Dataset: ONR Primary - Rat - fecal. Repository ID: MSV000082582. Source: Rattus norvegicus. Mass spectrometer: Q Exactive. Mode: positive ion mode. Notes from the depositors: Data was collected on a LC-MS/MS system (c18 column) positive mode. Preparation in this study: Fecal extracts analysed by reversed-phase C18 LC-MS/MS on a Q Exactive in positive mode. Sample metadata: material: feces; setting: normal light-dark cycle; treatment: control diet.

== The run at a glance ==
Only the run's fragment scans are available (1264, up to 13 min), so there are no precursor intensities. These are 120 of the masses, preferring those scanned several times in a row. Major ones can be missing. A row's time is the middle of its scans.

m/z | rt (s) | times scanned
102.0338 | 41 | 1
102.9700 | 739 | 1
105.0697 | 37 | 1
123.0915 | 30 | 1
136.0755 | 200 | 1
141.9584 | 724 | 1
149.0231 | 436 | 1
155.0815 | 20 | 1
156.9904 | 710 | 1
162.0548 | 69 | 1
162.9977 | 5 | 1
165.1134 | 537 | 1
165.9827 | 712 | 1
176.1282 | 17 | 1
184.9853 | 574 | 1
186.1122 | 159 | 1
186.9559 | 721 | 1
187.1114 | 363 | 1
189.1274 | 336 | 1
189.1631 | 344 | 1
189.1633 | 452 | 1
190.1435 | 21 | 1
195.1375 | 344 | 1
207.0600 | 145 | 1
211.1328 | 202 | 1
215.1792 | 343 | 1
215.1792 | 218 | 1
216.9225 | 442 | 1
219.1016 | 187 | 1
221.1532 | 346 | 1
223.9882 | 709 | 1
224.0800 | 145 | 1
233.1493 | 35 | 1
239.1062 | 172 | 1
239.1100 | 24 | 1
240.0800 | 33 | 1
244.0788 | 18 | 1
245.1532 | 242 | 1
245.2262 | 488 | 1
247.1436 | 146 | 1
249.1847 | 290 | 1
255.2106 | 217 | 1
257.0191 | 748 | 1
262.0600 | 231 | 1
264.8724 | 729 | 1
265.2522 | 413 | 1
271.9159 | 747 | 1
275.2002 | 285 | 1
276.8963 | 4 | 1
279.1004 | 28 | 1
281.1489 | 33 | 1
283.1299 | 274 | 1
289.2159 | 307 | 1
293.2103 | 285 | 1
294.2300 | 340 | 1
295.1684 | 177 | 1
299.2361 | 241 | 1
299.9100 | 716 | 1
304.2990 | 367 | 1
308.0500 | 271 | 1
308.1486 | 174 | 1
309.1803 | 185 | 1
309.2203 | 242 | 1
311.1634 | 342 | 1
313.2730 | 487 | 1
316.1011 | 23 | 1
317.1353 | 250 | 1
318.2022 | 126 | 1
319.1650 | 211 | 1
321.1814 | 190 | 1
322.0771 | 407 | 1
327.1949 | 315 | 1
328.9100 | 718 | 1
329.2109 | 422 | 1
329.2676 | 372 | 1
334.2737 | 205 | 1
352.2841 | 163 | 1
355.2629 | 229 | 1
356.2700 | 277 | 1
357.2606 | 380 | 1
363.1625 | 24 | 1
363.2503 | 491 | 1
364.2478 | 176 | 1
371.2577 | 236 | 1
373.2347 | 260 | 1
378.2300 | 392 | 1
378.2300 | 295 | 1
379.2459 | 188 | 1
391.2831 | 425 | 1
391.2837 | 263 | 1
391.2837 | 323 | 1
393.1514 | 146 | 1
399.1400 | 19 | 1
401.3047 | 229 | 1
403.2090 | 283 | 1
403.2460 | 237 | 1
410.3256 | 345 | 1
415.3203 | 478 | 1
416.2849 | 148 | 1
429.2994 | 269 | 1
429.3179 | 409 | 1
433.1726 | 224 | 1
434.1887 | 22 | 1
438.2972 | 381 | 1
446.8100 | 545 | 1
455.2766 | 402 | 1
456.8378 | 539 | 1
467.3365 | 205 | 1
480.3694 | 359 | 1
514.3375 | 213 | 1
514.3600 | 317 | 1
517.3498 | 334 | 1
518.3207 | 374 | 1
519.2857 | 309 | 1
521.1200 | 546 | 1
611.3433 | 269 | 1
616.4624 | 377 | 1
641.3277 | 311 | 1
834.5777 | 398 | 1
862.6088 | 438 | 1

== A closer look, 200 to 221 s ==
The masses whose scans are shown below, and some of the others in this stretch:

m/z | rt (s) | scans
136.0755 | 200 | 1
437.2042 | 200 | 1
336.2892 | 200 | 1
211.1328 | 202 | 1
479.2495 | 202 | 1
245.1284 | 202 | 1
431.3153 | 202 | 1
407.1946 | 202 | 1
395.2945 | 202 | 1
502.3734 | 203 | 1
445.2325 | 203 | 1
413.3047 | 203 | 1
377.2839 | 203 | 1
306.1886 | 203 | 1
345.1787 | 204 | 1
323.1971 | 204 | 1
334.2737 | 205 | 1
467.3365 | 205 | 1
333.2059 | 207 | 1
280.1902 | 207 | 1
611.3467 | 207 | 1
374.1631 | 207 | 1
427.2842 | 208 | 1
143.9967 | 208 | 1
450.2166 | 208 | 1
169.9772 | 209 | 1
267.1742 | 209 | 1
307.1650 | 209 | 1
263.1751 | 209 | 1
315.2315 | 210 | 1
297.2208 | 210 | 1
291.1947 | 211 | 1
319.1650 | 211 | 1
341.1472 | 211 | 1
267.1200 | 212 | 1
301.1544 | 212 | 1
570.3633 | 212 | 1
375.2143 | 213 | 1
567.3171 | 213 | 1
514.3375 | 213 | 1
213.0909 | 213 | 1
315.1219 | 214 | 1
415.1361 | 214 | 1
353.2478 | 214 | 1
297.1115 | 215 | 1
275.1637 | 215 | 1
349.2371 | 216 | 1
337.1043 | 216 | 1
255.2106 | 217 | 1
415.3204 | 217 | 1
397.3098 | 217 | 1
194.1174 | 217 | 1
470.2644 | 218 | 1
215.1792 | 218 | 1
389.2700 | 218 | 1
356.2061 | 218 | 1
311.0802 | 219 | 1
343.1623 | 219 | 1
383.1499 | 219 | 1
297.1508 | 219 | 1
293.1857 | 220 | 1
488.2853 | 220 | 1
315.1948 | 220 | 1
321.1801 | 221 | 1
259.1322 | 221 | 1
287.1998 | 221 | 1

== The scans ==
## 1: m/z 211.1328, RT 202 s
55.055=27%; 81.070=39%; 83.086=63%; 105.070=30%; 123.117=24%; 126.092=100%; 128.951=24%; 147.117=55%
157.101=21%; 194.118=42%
The ion is C12H19O3+. Estimated probability 1.00.
Peaks: 157.101: C12H13+ (loss of 3 H2O) | 147.117: C11H15+ (loss of CH2O2 + H2O) | 123.117: C9H15+ (loss of C3H4O3) | 105.070: C8H9+ (loss of C4H10O3) | 83.086: C6H11+ (loss of C6H8O3) | 81.070: C6H9+ (loss of C6H10O3) | 55.055: C4H7+ (loss of C8H12O3)

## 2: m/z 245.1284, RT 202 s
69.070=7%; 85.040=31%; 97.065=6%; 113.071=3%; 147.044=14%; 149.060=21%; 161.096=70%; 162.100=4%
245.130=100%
Tentative formulas, best first: C14H17N2O2+ 0.58. Assuming C14H17N2O2+: fragments: 161.096 C11H13O+, 149.060 C9H9O2+, 147.044 C9H7O2+, 113.071 C5H9N2O+, 97.065 C6H9O+, 85.040 C3H5N2O+, 69.070 C5H9+. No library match.

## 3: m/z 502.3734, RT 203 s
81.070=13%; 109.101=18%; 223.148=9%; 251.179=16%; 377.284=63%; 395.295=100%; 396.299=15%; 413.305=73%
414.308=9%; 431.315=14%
C27H52NO7+; most likely C27H48O7 as [M+NH4]+. No structure assigned. Some main peaks are unassigned, so the spectrum may be mixed.

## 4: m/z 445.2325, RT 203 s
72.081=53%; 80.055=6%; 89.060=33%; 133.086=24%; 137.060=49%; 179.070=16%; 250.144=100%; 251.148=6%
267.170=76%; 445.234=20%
[M+H]+ of C24H32N2O6; a weak lead is JBIR-94, COc1cc(CCC(=O)NCCCCNC(=O)CCc2ccc(O)c(OC)c2)ccc1O or something close to it. Estimated probability 0.52.
Peaks: 445.234: C24H33N2O6+ precursor | 267.170: C14H23N2O3+ (loss of C10H10O3) | 250.144: C14H20NO3+ (loss of C10H13NO3) | 179.070: C10H11O3+ | 137.060: C8H9O2+ | 72.081: C4H10N+
Ranked candidates for C24H32N2O6 [M+H]+: 0.41 JBIR-94, COc1cc(CCC(=O)NCCCCNC(=O)CCc2ccc(O)c(OC)c2)ccc1O | 0.03 COc1ccc(CCC(=O)NCCCCNC(=O)CCc2ccc(OC)c(O)c2)cc1O (in silico) | 0.56 none of these

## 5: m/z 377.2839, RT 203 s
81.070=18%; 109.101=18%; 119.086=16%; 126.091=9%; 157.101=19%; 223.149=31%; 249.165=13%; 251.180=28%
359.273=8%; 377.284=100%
C27H37O+; most likely C27H40O3 as [M+H-2H2O]+. No structure assigned. Estimated probability 0.70. Likely class: Steroids and steroid derivatives.
Peaks: 377.284: C27H37O+ precursor | 359.273: C27H35+ (loss of H2O) | 251.180: C19H23+ (loss of C8H14O) | 223.149: C17H19+ (loss of C10H18O) | 157.101: C12H13+ | 119.086: C9H11+ | 109.101: C8H13+ | 81.070: C6H9+
Ranked candidates for C27H40O3 [M+H-2H2O]+: 0.37 Calcipotriol, C=C1C(=CC=C2CCCC3(C)C2CCC3C(C)C=CC(O)C2CC2)CC(O)CC1O | 0.16 CC(C=CC(O)C1CC1)C1CCC2C3=CC=C4CC(O)CC(O)C4(C)C3CCC21C | 0.47 none of these

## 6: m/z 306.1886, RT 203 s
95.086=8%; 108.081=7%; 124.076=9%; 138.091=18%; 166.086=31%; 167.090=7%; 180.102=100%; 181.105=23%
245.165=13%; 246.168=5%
Tentative composition C17H25N2O3+. What was isolated is the M+1 isotope of that ion. Estimated probability 0.83.

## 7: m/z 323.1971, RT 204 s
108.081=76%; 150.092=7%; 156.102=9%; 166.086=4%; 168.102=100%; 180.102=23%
Tentative composition C17H27N2O4+. Estimated probability 0.64.
Peaks: 180.102: C10H14NO2+ (loss of C7H13NO2) | 168.102: C9H14NO2+ (loss of C8H13NO2) | 166.086: C9H12NO2+ (loss of C8H15NO2) | 156.102: C8H14NO2+ (loss of C9H13NO2) | 150.092: C9H12NO+ (loss of C8H15NO3) | 108.081: C7H10N+

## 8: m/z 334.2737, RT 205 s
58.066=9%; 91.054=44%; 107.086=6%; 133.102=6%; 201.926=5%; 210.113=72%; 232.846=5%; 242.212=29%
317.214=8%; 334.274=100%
C21H36NO2+; most likely C21H36NO2 as [M]+. No structure assigned. Estimated probability 0.95.
Peaks: 334.274: C21H36NO2+ precursor | 242.212: C14H28NO2+ (loss of C7H8) | 133.102: C10H13+ | 107.086: C8H11+ | 91.054: C7H7+ | 58.066: C3H8N+
Ranked candidates for C21H36NO2 [M]+: 0.22 C[N+](C)(CCCCCCCCCCCC(=O)O)Cc1ccccc1 (in silico) | 0.78 none of these

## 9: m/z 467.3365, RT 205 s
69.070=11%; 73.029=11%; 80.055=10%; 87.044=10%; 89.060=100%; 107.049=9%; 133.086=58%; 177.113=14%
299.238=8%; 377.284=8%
Tentative formulas, best first: C27H47O6+ 0.86. Top candidate: [M+H]+ of C27H46O6. Assuming C27H47O6+: fragment formulas: 377.284 C27H37O+, 107.049 C7H7O+, 87.044 C4H7O2+, 73.029 C3H5O2+, 69.070 C5H9+. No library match.

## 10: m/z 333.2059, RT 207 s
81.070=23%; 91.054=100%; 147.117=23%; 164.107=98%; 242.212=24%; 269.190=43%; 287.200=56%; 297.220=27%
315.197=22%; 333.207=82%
C20H29O4+; most likely C20H28O4 as [M+H]+. No structure assigned. Estimated probability 0.89.
Peaks: 333.207: C20H29O4+ precursor | 315.197: C20H27O3+ (loss of H2O) | 287.200: C19H27O2+ (loss of CH2O2) | 269.190: C19H25O+ (loss of CH2O2 + H2O) | 147.117: C11H15+ (loss of C9H14O4) | 91.054: C7H7+ | 81.070: C6H9+
Ranked candidates for C20H28O4 [M+H]+: 0.31 Marrubiin, CC1CC2OC(=O)C3(C)CCCC(C)(C23)C1(O)CCc1ccoc1 | 0.69 none of these

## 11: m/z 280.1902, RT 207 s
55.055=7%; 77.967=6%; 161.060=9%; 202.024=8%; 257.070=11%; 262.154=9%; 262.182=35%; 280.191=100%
Tentative composition C16H26NO3+.

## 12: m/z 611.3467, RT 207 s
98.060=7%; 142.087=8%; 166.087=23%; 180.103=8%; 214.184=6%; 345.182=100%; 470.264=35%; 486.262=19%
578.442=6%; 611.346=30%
C33H47N4O7+; most likely C33H46N4O7 as [M+H]+. No structure assigned. Estimated probability 0.86. Likely class: Tetrapyrroles and derivatives.
Peaks: 611.346: C33H47N4O7+ precursor | 470.264: C26H36N3O5+ (loss of C7H11NO2) | 345.182: C19H25N2O4+ | 180.103: C10H14NO2+ | 166.087: C9H12NO2+ | 142.087: C7H12NO2+ | 98.060: C5H8NO+
Ranked candidates for C33H46N4O7 [M+H]+: 0.09 CCC1C(C=C2NC(Cc3[nH]c(CC4NC(=O)C(C(C)O)=C4C)c(C)c3CCC(=O)O)=C(CCC(=O)O)C2C)NC(=O)C1C | 0.07 CCC1C(CC2=NC(Cc3[nH]c(CC4NC(=O)C(CCO)=C4C)c(C)c3CCC(=O)O)C(CCC(=O)O)=C2C)NC(=O)C1C (in silico) | 0.04 CCC1=C(C)C(Cc2[nH]c(Cc3[nH]c(CC4NC(=O)C(C)C4CCO)c(C)c3CCC(=O)O)c(CCC(=O)O)c2C)NC1=O (in silico) | 0.80 none of these

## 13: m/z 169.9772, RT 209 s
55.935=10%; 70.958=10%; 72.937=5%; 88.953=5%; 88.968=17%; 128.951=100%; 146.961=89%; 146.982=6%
Reads as inorganic or metal-containing ion. Estimated probability 0.80.

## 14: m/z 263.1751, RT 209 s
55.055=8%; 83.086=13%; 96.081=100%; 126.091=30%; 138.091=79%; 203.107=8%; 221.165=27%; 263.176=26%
Tentative composition C15H23N2O2+. Estimated probability 0.58.
Peaks: 263.176: C15H23N2O2+ precursor | 221.165: C13H21N2O+ (loss of C2H2O) | 203.107: C13H15O2+ (loss of C2H8N2) | 138.091: C8H12NO+ (loss of C7H11NO) | 126.091: C7H12NO+ (loss of C8H11NO) | 96.081: C6H10N+ (loss of C9H13NO2) | 83.086: C6H11+ (loss of C9H12N2O2) | 55.055: C4H7+

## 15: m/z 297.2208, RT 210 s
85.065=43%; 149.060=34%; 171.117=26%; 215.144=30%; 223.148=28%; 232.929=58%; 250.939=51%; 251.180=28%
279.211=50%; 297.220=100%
Tentative composition C21H29O+. Estimated probability 0.59.
Peaks: 297.220: C21H29O+ precursor | 279.211: C21H27+ (loss of H2O) | 251.180: C19H23+ (loss of C2H6O) | 223.148: C17H19+ (loss of C4H10O) | 215.144: C15H19O+ (loss of C6H10) | 171.117: C13H15+ (loss of C8H14O) | 85.065: C5H9O+
Ranked candidates: 0.06 7-Dehydropregnenolone, CC(=O)C1CCC2C3=CC=C4CC(O)CCC4(C)C3CCC12C as [M+H-H2O]+ | 0.05 CC(=O)C1CCC2C3=CC=C4C=CCCC4(C)C3CCC12C as [M+H]+ | 0.89 none of these

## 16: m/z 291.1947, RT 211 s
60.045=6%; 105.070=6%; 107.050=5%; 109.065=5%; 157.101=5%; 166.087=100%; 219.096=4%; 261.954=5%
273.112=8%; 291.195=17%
Tentative composition C18H27O3+. Some main peaks are unassigned, so the spectrum may be mixed.

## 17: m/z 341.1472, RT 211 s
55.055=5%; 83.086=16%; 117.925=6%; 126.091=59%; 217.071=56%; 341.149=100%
Tentative composition C17H22N2NaO4+. This scan alone may not settle the call. Estimated probability 0.69.
Peaks: 341.149: C17H22N2NaO4+ precursor | 217.071: C10H12NNaO3+• | 126.091: C7H12NO+ | 83.086: C6H11+ | 55.055: C4H7+

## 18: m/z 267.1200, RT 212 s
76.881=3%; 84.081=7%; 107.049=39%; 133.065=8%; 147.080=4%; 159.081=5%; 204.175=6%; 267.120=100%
Low-mass fragments fit 84.081 C5H10N+. Often a marker: 84.081 (lysine or pipecolate immonium); isomers are possible. Formula: undetermined. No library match.

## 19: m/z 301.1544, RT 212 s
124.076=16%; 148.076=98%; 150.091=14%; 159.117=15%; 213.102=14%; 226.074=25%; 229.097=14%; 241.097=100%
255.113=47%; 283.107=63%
Tentative composition C17H21N2O3+. Estimated probability 0.66.
Peaks: 255.113: C15H15N2O2+ (loss of C2H6O) | 241.097: C14H13N2O2+ (loss of C3H8O) | 229.097: C13H13N2O2+ (loss of C4H8O) | 226.074: C13H10N2O2+• | 213.102: C13H13N2O+ (loss of C4H8O2) | 159.117: C12H15+ (loss of C5H6N2O3) | 150.091: C9H12NO+ (loss of C8H9NO2) | 148.076: C9H10NO+ (loss of C8H11NO2) | 124.076: C7H10NO+ (loss of C10H11NO2)

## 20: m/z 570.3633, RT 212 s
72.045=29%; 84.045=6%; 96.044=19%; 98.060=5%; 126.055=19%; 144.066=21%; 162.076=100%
The ion is C30H52NO9+. Estimated probability 0.96. Likely class: Steroids and steroid derivatives.
Peaks: 162.076: C6H12NO4+ | 144.066: C6H10NO3+ | 126.055: C6H8NO2+ | 98.060: C5H8NO+ | 96.044: C5H6NO+ | 84.045: C4H6NO+ | 72.045: C3H6NO+

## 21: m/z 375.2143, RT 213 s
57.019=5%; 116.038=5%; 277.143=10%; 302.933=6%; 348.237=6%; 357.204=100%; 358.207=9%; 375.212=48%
[M+Na]+ of C20H32O5; best candidate, uncertain: Prostaglandin E2, CCCCCC(O)C=CC1C(O)CC(=O)C1CC=CCCCC(=O)O. Estimated probability 0.56.
Peaks: 375.212: C20H32NaO5+ precursor | 357.204: C20H30NaO4+ (loss of H2O) | 277.143: C16H21O4+
Ranked candidates for C20H32O5 [M+Na]+: 0.56 Prostaglandin E2, CCCCCC(O)C=CC1C(O)CC(=O)C1CC=CCCCC(=O)O | 0.23 PGI2, CCCCCC(O)C=CC1C(O)CC2OC(=CCCCC(=O)O)CC21 | 0.07 PGD2 (LMFA03010004), CCCCCC(O)C=CC1C(=O)CC(O)C1CC=CCCCC(=O)O | 0.14 none of these

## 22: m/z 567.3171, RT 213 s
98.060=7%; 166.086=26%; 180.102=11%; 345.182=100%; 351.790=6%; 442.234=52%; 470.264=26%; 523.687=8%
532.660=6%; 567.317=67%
Low-mass fragments fit 98.060 C5H8NO+. Tentative formulas, best first: C31H43N4O6+ 0.12. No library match.

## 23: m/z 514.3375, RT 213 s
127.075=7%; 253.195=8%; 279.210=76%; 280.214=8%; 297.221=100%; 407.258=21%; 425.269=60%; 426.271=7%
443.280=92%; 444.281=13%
C27H48NO8+; most likely C27H44O8 as [M+NH4]+. No structure assigned. Estimated probability 0.76.
Peaks: 443.280: C27H39O5+ | 425.269: C27H37O4+ | 279.210: C21H27+ | 253.195: C19H25+ | 127.075: C7H11O2+

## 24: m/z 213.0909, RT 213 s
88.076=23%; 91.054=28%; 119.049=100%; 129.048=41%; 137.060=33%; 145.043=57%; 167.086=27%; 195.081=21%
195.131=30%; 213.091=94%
The ion is C14H13O2+. Estimated probability 0.97.
Peaks: 213.091: C14H13O2+ precursor | 195.081: C14H11O+ (loss of H2O) | 167.086: C13H11+ (loss of CH2O2) | 137.060: C8H9O2+ (loss of C6H4) | 119.049: C8H7O+ (loss of C6H6O) | 91.054: C7H7+ (loss of C7H6O2)
Ranked candidates for C14H12O2 [M+H]+: 0.23 stilbene-4,4'-diol, Oc1ccc(C=Cc2ccc(O)cc2)cc1 | 0.04 4-(2,3-dihydro-1-benzofuran-2-yl)phenol, Oc1ccc(C2Cc3ccccc3O2)cc1 | 0.73 none of these

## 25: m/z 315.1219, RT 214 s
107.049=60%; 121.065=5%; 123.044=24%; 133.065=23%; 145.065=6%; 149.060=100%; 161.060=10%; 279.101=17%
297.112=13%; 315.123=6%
C18H19O5+; most likely C18H18O5 as [M+H]+. No structure assigned. Estimated probability 0.98. Likely class: Furanoid lignans.
Peaks: 315.123: C18H19O5+ precursor | 297.112: C18H17O4+ (loss of H2O) | 279.101: C18H15O3+ (loss of 2 H2O) | 161.060: C10H9O2+ (loss of C8H10O3) | 149.060: C9H9O2+ (loss of C9H10O3) | 145.065: C10H9O+ (loss of C8H10O4) | 133.065: C9H9O+ (loss of C9H10O4) | 123.044: C7H7O2+ (loss of C11H12O3) | 121.065: C8H9O+ (loss of C10H10O4) | 107.049: C7H7O+
Ranked candidates for C18H18O5 [M+H]+: 0.23 4-Hydroxyenterolactone, O=C1OCC(Cc2cccc(O)c2)C1Cc1ccc(O)c(O)c1 | 0.20 4'-Hydroxyenterolactone, O=C1OCC(Cc2ccc(O)c(O)c2)C1Cc1cccc(O)c1 | 0.06 5-Hydroxyenterolactone, O=C1OCC(Cc2cccc(O)c2)C1Cc1cc(O)cc(O)c1 | 0.05 2'-Hydroxyenterolactone, O=C1OCC(Cc2cccc(O)c2O)C1Cc1cccc(O)c1 | 0.46 none of these

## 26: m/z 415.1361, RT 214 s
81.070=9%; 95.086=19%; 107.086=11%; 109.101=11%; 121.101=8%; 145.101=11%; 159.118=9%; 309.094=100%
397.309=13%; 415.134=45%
Tentative composition C20H24NaO8+. Estimated probability 0.80.
Peaks: 415.134: C20H24NaO8+ precursor | 309.094: C13H18NaO7+ (loss of C7H6O) | 159.118: C12H15+ | 145.101: C11H13+ | 121.101: C9H13+ | 109.101: C8H13+ | 107.086: C8H11+ | 95.086: C7H11+ | 81.070: C6H9+

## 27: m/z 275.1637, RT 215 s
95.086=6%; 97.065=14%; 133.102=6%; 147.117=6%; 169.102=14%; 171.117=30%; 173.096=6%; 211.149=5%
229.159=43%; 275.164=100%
[M+H]+ of C17H22O3; a weak lead is CC12CCCC3(OC1=O)C2CC=C1CC(=O)CCC13C or something close to it. Estimated probability 0.51.
Peaks: 275.164: C17H23O3+ precursor | 229.159: C16H21O+ (loss of CH2O2) | 211.149: C16H19+ (loss of CH2O2 + H2O) | 173.096: C12H13O+ (loss of C5H10O2) | 171.117: C13H15+ (loss of C4H8O3) | 169.102: C13H13+ (loss of C4H10O3) | 147.117: C11H15+ (loss of C6H8O3) | 133.102: C10H13+ (loss of C7H10O3) | 97.065: C6H9O+ (loss of C11H14O2) | 95.086: C7H11+ (loss of C10H12O3)
Ranked candidates for C17H22O3 [M+H]+: 0.15 CC12CCCC3(OC1=O)C2CC=C1CC(=O)CCC13C | 0.07 CC1(C(=O)O)CCCC2(C)C3=CC(=O)CCC3=CCC12 | 0.06 CC12CCC(=O)C=C1CCC1C2=CCCC1(C)C(=O)O | 0.05 CC1C(=O)CCC2(C)C1=CCC1(C(=O)O)CCCC=C21 | 0.67 none of these

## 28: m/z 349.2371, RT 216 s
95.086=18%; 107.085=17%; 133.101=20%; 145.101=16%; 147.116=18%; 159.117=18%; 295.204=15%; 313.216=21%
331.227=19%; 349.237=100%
[M+H]+ of C21H32O4; best candidate, uncertain: Alfadolone, CC12CC(=O)C3C(CCC4CC(O)CCC43C)C1CCC2C(=O)CO. Estimated probability 0.68.
Peaks: 349.237: C21H33O4+ precursor | 331.227: C21H31O3+ (loss of H2O) | 313.216: C21H29O2+ (loss of 2 H2O) | 159.117: C12H15+ (loss of C9H18O4) | 147.116: C11H15+ | 145.101: C11H13+ | 133.101: C10H13+ | 107.085: C8H11+ | 95.086: C7H11+
Ranked candidates for C21H32O4 [M+H]+: 0.68 Alfadolone, CC12CC(=O)C3C(CCC4CC(O)CCC43C)C1CCC2C(=O)CO | 0.09 CC(=O)C1(O)CCC2C3CCC4CC(O)CCC4(C)C3C(=O)CC21C | 0.04 CC1(O)CCC2C(C1)C(=O)CC1C2CCC2(C)C(C(=O)CO)CCC12 | 0.19 none of these

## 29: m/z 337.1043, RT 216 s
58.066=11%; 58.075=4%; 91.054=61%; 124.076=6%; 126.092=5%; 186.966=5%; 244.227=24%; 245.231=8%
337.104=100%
Comes out with scan 25, and the two masses fit one molecule, C18H18O5, as [M+H]+ there and [M+Na]+ here. So this ion is probably C18H18NaO5+.
Peaks: 337.104: C18H18NaO5+ precursor | 91.054: C7H7+

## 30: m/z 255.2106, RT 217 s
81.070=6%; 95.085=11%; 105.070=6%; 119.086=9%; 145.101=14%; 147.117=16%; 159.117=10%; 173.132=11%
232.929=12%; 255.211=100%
C19H27+; most likely C19H30O2 as [M+H-2H2O]+. No structure assigned. Estimated probability 0.76. Likely class: Steroids and steroid derivatives.
Peaks: 255.211: C19H27+ precursor | 173.132: C13H17+ (loss of C6H10) | 159.117: C12H15+ (loss of C7H12) | 147.117: C11H15+ (loss of C8H12) | 145.101: C11H13+ (loss of C8H14) | 119.086: C9H11+ (loss of C10H16) | 105.070: C8H9+ (loss of C11H18) | 95.085: C7H11+ (loss of C12H16) | 81.070: C6H9+ (loss of C13H18)
Ranked candidates for C19H30O2 [M+H-2H2O]+: 0.08 CC12C=CCC1C1C(O)CC3CC(O)CCC3(C)C1CC2 | 0.03 CC12CCC3C(CCC4CC(O)CCC43C)C1C=CC2O (in silico) | 0.89 none of these

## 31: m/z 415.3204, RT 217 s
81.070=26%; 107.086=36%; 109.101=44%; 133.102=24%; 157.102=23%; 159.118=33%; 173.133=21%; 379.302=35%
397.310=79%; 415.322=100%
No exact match. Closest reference: 2alpha,3beta,12alpha,21,24(R),25-Hexahydroxylanost-8-ene, CC(C)(O)C(O)CCC(CO)C1CCC2(C)C3=C(CC(O)C12C)C1(C)CC(O)C(O)C(C)(C)C1CC3 ([M+H-2H2O]+ 473.3625), shifted by -58.0419 (-C3H6O). 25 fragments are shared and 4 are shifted. Ion formula C27H43O3+. The scaffold is a hypothesis.
Peaks: 415.322: C27H43O3+ precursor | 397.310: C27H41O2+ (loss of H2O) | 173.133: C13H17+ | 159.118: C12H15+ | 157.102: C12H13+ | 133.102: C10H13+ | 109.101: C8H13+ | 107.086: C8H11+ | 81.070: C6H9+

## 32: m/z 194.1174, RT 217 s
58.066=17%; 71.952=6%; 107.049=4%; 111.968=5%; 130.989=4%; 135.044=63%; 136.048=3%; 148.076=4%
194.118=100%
[M]+ of C11H16NO2; a weak lead is (4-carboxyphenyl)methyl-trimethylazanium, C[N+](C)(C)Cc1ccc(C(=O)O)cc1 or something close to it. Estimated probability 0.52.
Peaks: 194.118: C11H16NO2+ precursor | 148.076: C9H10NO+ (loss of C2H6O) | 135.044: C8H7O2+ (loss of C3H9N) | 107.049: C7H7O+ (loss of C4H9NO) | 58.066: C3H8N+ (loss of C8H8O2)
Ranked candidates for C11H16NO2 [M]+: 0.47 (4-carboxyphenyl)methyl-trimethylazanium, C[N+](C)(C)Cc1ccc(C(=O)O)cc1 | 0.06 (3-carboxyphenyl)methyl-trimethylazanium, C[N+](C)(C)Cc1cccc(C(=O)O)c1 | 0.47 none of these

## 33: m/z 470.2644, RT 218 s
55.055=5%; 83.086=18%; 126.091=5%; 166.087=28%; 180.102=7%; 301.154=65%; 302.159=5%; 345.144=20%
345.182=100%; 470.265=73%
Low-mass fragments fit 166.087 C9H12NO2+, 126.091 C7H12NO+, 83.086 C6H11+. Tentative formulas, best first: C26H36N3O5+ 0.47. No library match.

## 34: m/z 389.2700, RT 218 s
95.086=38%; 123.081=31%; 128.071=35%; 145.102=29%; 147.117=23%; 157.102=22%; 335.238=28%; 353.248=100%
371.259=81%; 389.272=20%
C24H37O4+; most likely C24H40O6 as [M+H-2H2O]+. No structure assigned. Estimated probability 0.81. Likely class: Steroids and steroid derivatives.
Peaks: 389.272: C24H37O4+ precursor | 371.259: C24H35O3+ (loss of H2O) | 353.248: C24H33O2+ (loss of 2 H2O) | 335.238: C24H31O+ (loss of 3 H2O) | 157.102: C12H13+ | 147.117: C11H15+ | 145.102: C11H13+ | 123.081: C8H11O+ | 95.086: C7H11+
Ranked candidates: 0.11 3beta,7alpha,12alpha-Trihydroxychol-5-en-24-oic Acid, CC(CCC(=O)O)C1CCC2C3C(O)C=C4CC(O)CCC4(C)C3CC(O)C12C as [M+H-H2O]+ | 0.05 CC(CCC(=O)O)C1CCC2C3C(O)C(O)C4CC(O)CCC4(C)C3CC(O)C12C as [M+H-2H2O]+ | 0.04 CC(CCC(=O)O)C1CCC2C3C(=O)C(O)C4CC(O)CCC4(C)C3CCC12C as [M+H-H2O]+ | 0.80 none of these

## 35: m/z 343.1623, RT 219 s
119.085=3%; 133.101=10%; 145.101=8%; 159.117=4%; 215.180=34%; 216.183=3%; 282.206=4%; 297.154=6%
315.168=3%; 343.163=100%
Tentative composition C17H24N2NaO4+. This scan alone may not settle the call. Estimated probability 0.89.
Peaks: 343.163: C17H24N2NaO4+ precursor | 315.168: C16H24N2NaO3+ (loss of CO) | 215.180: C16H23+ (loss of CHN2NaO4) | 159.117: C12H15+ (loss of C5H9N2NaO4) | 145.101: C11H13+ (loss of C6H11N2NaO4) | 133.101: C10H13+ | 119.085: C9H11+

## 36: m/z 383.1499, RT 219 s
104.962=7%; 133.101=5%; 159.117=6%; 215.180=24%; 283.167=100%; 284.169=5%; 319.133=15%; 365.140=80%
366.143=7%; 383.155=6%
Tentative composition C17H28NaO6S+. Estimated probability 0.64.
Peaks: 365.140: C17H26NaO5S+ (loss of H2O) | 319.133: C16H24NaO3S+ (loss of CH2O2 + H2O) | 215.180: C16H23+ | 159.117: C12H15+ | 133.101: C10H13+ | 104.962: H2NaO3S+

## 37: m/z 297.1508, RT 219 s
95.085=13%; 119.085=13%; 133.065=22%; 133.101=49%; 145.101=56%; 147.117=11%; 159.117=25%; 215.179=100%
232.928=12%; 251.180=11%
Low-mass fragments fit 159.117 C12H15+, 147.117 C11H15+, 145.101 C11H13+, 133.101 C10H13+, 119.085 C9H11+, 95.085 C7H11+. Tentative formulas, best first: C16H25O3S+ 0.37. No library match.

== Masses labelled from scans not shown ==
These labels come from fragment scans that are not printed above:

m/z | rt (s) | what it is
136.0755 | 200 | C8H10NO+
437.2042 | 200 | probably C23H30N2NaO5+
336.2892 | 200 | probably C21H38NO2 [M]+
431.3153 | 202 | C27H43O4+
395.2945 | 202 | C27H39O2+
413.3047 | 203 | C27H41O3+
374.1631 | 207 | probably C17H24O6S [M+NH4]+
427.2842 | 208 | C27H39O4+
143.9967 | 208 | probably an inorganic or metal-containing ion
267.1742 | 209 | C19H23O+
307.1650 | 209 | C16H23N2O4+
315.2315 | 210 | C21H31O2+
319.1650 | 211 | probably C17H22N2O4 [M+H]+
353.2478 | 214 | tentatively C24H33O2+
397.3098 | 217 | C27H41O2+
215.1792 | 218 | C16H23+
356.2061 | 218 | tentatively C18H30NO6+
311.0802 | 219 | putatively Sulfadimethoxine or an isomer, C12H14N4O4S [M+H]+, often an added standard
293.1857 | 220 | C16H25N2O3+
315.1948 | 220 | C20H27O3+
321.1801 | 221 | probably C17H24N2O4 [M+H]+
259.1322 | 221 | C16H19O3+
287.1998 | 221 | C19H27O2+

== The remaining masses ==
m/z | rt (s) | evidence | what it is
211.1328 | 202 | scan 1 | C12H19O3+
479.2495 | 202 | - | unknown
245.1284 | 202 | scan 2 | unknown
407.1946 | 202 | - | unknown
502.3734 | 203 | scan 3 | probably C27H48O7 [M+NH4]+ (the spectrum may be mixed)
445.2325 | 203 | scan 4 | tentatively JBIR-94 or an isomer, C24H32N2O6 [M+H]+
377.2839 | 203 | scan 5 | probably C27H40O3 [M+H-2H2O]+
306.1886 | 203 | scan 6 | perhaps an isotope peak of C17H25N2O3+
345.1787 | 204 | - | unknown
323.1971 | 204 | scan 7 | tentatively C17H27N2O4+
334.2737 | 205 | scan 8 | probably C21H36NO2 [M]+
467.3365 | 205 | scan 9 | unknown
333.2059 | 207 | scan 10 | probably C20H28O4 [M+H]+
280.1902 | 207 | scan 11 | tentatively C16H26NO3+
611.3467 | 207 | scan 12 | probably C33H46N4O7 [M+H]+
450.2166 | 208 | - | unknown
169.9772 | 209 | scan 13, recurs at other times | probably an inorganic or metal-containing ion (perhaps background, or a peak's tail)
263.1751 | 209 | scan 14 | tentatively C15H23N2O2+
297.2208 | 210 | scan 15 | tentatively C21H29O+
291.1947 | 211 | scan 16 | tentatively C18H27O3+ (the spectrum may be mixed)
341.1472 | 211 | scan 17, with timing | probably [M+Na]+ of the molecule that gives 319.1650 (C17H22N2O4)
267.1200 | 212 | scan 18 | unknown
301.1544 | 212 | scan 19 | tentatively C17H21N2O3+
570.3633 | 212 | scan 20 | C30H52NO9+
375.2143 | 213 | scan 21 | tentatively Prostaglandin E2, C20H32O5 [M+Na]+
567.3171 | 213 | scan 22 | unknown
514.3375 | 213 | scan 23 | probably C27H44O8 [M+NH4]+
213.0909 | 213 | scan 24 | C14H13O2+
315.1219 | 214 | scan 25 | probably C18H18O5 [M+H]+
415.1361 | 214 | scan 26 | tentatively C20H24NaO8+
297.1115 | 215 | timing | probably [M+H-H2O]+ of the molecule that gives 315.1219 (C18H18O5)
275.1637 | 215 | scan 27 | tentatively CC12CCCC3(OC1=O)C2CC=C1CC(=O)CCC13C or an isomer, C17H22O3 [M+H]+
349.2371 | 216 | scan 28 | tentatively Alfadolone, C21H32O4 [M+H]+
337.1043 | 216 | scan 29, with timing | probably [M+Na]+ of the molecule that gives 315.1219 (C18H18O5)
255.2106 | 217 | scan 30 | probably C19H30O2 [M+H-2H2O]+
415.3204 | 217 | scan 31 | C27H43O3+
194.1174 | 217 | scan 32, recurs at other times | tentatively (4-carboxyphenyl)methyl-trimethylazanium or an isomer, C11H16NO2 [M]+, usually a lab contaminant (perhaps background, or a peak's tail)
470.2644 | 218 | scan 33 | unknown
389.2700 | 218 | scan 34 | probably C24H40O6 [M+H-2H2O]+
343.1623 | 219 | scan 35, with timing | probably [M+Na]+ of the molecule that gives 321.1801 (C17H24N2O4)
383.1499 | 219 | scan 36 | tentatively C17H28NaO6S+
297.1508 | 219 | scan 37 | unknown
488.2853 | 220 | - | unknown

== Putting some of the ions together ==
- At 211 s, 2 masses probably come from one molecule, C17H22N2O4: 319.1650 [M+H]+ and 341.1472 [M+Na]+.
- At 214 s, 3 masses probably come from one molecule, C18H18O5: 315.1219 [M+H]+, 337.1043 [M+Na]+ and 297.1115 [M+H-H2O]+.
- At 221 s, 2 masses probably come from one molecule, C17H24N2O4: 321.1801 [M+H]+ and 343.1623 [M+Na]+.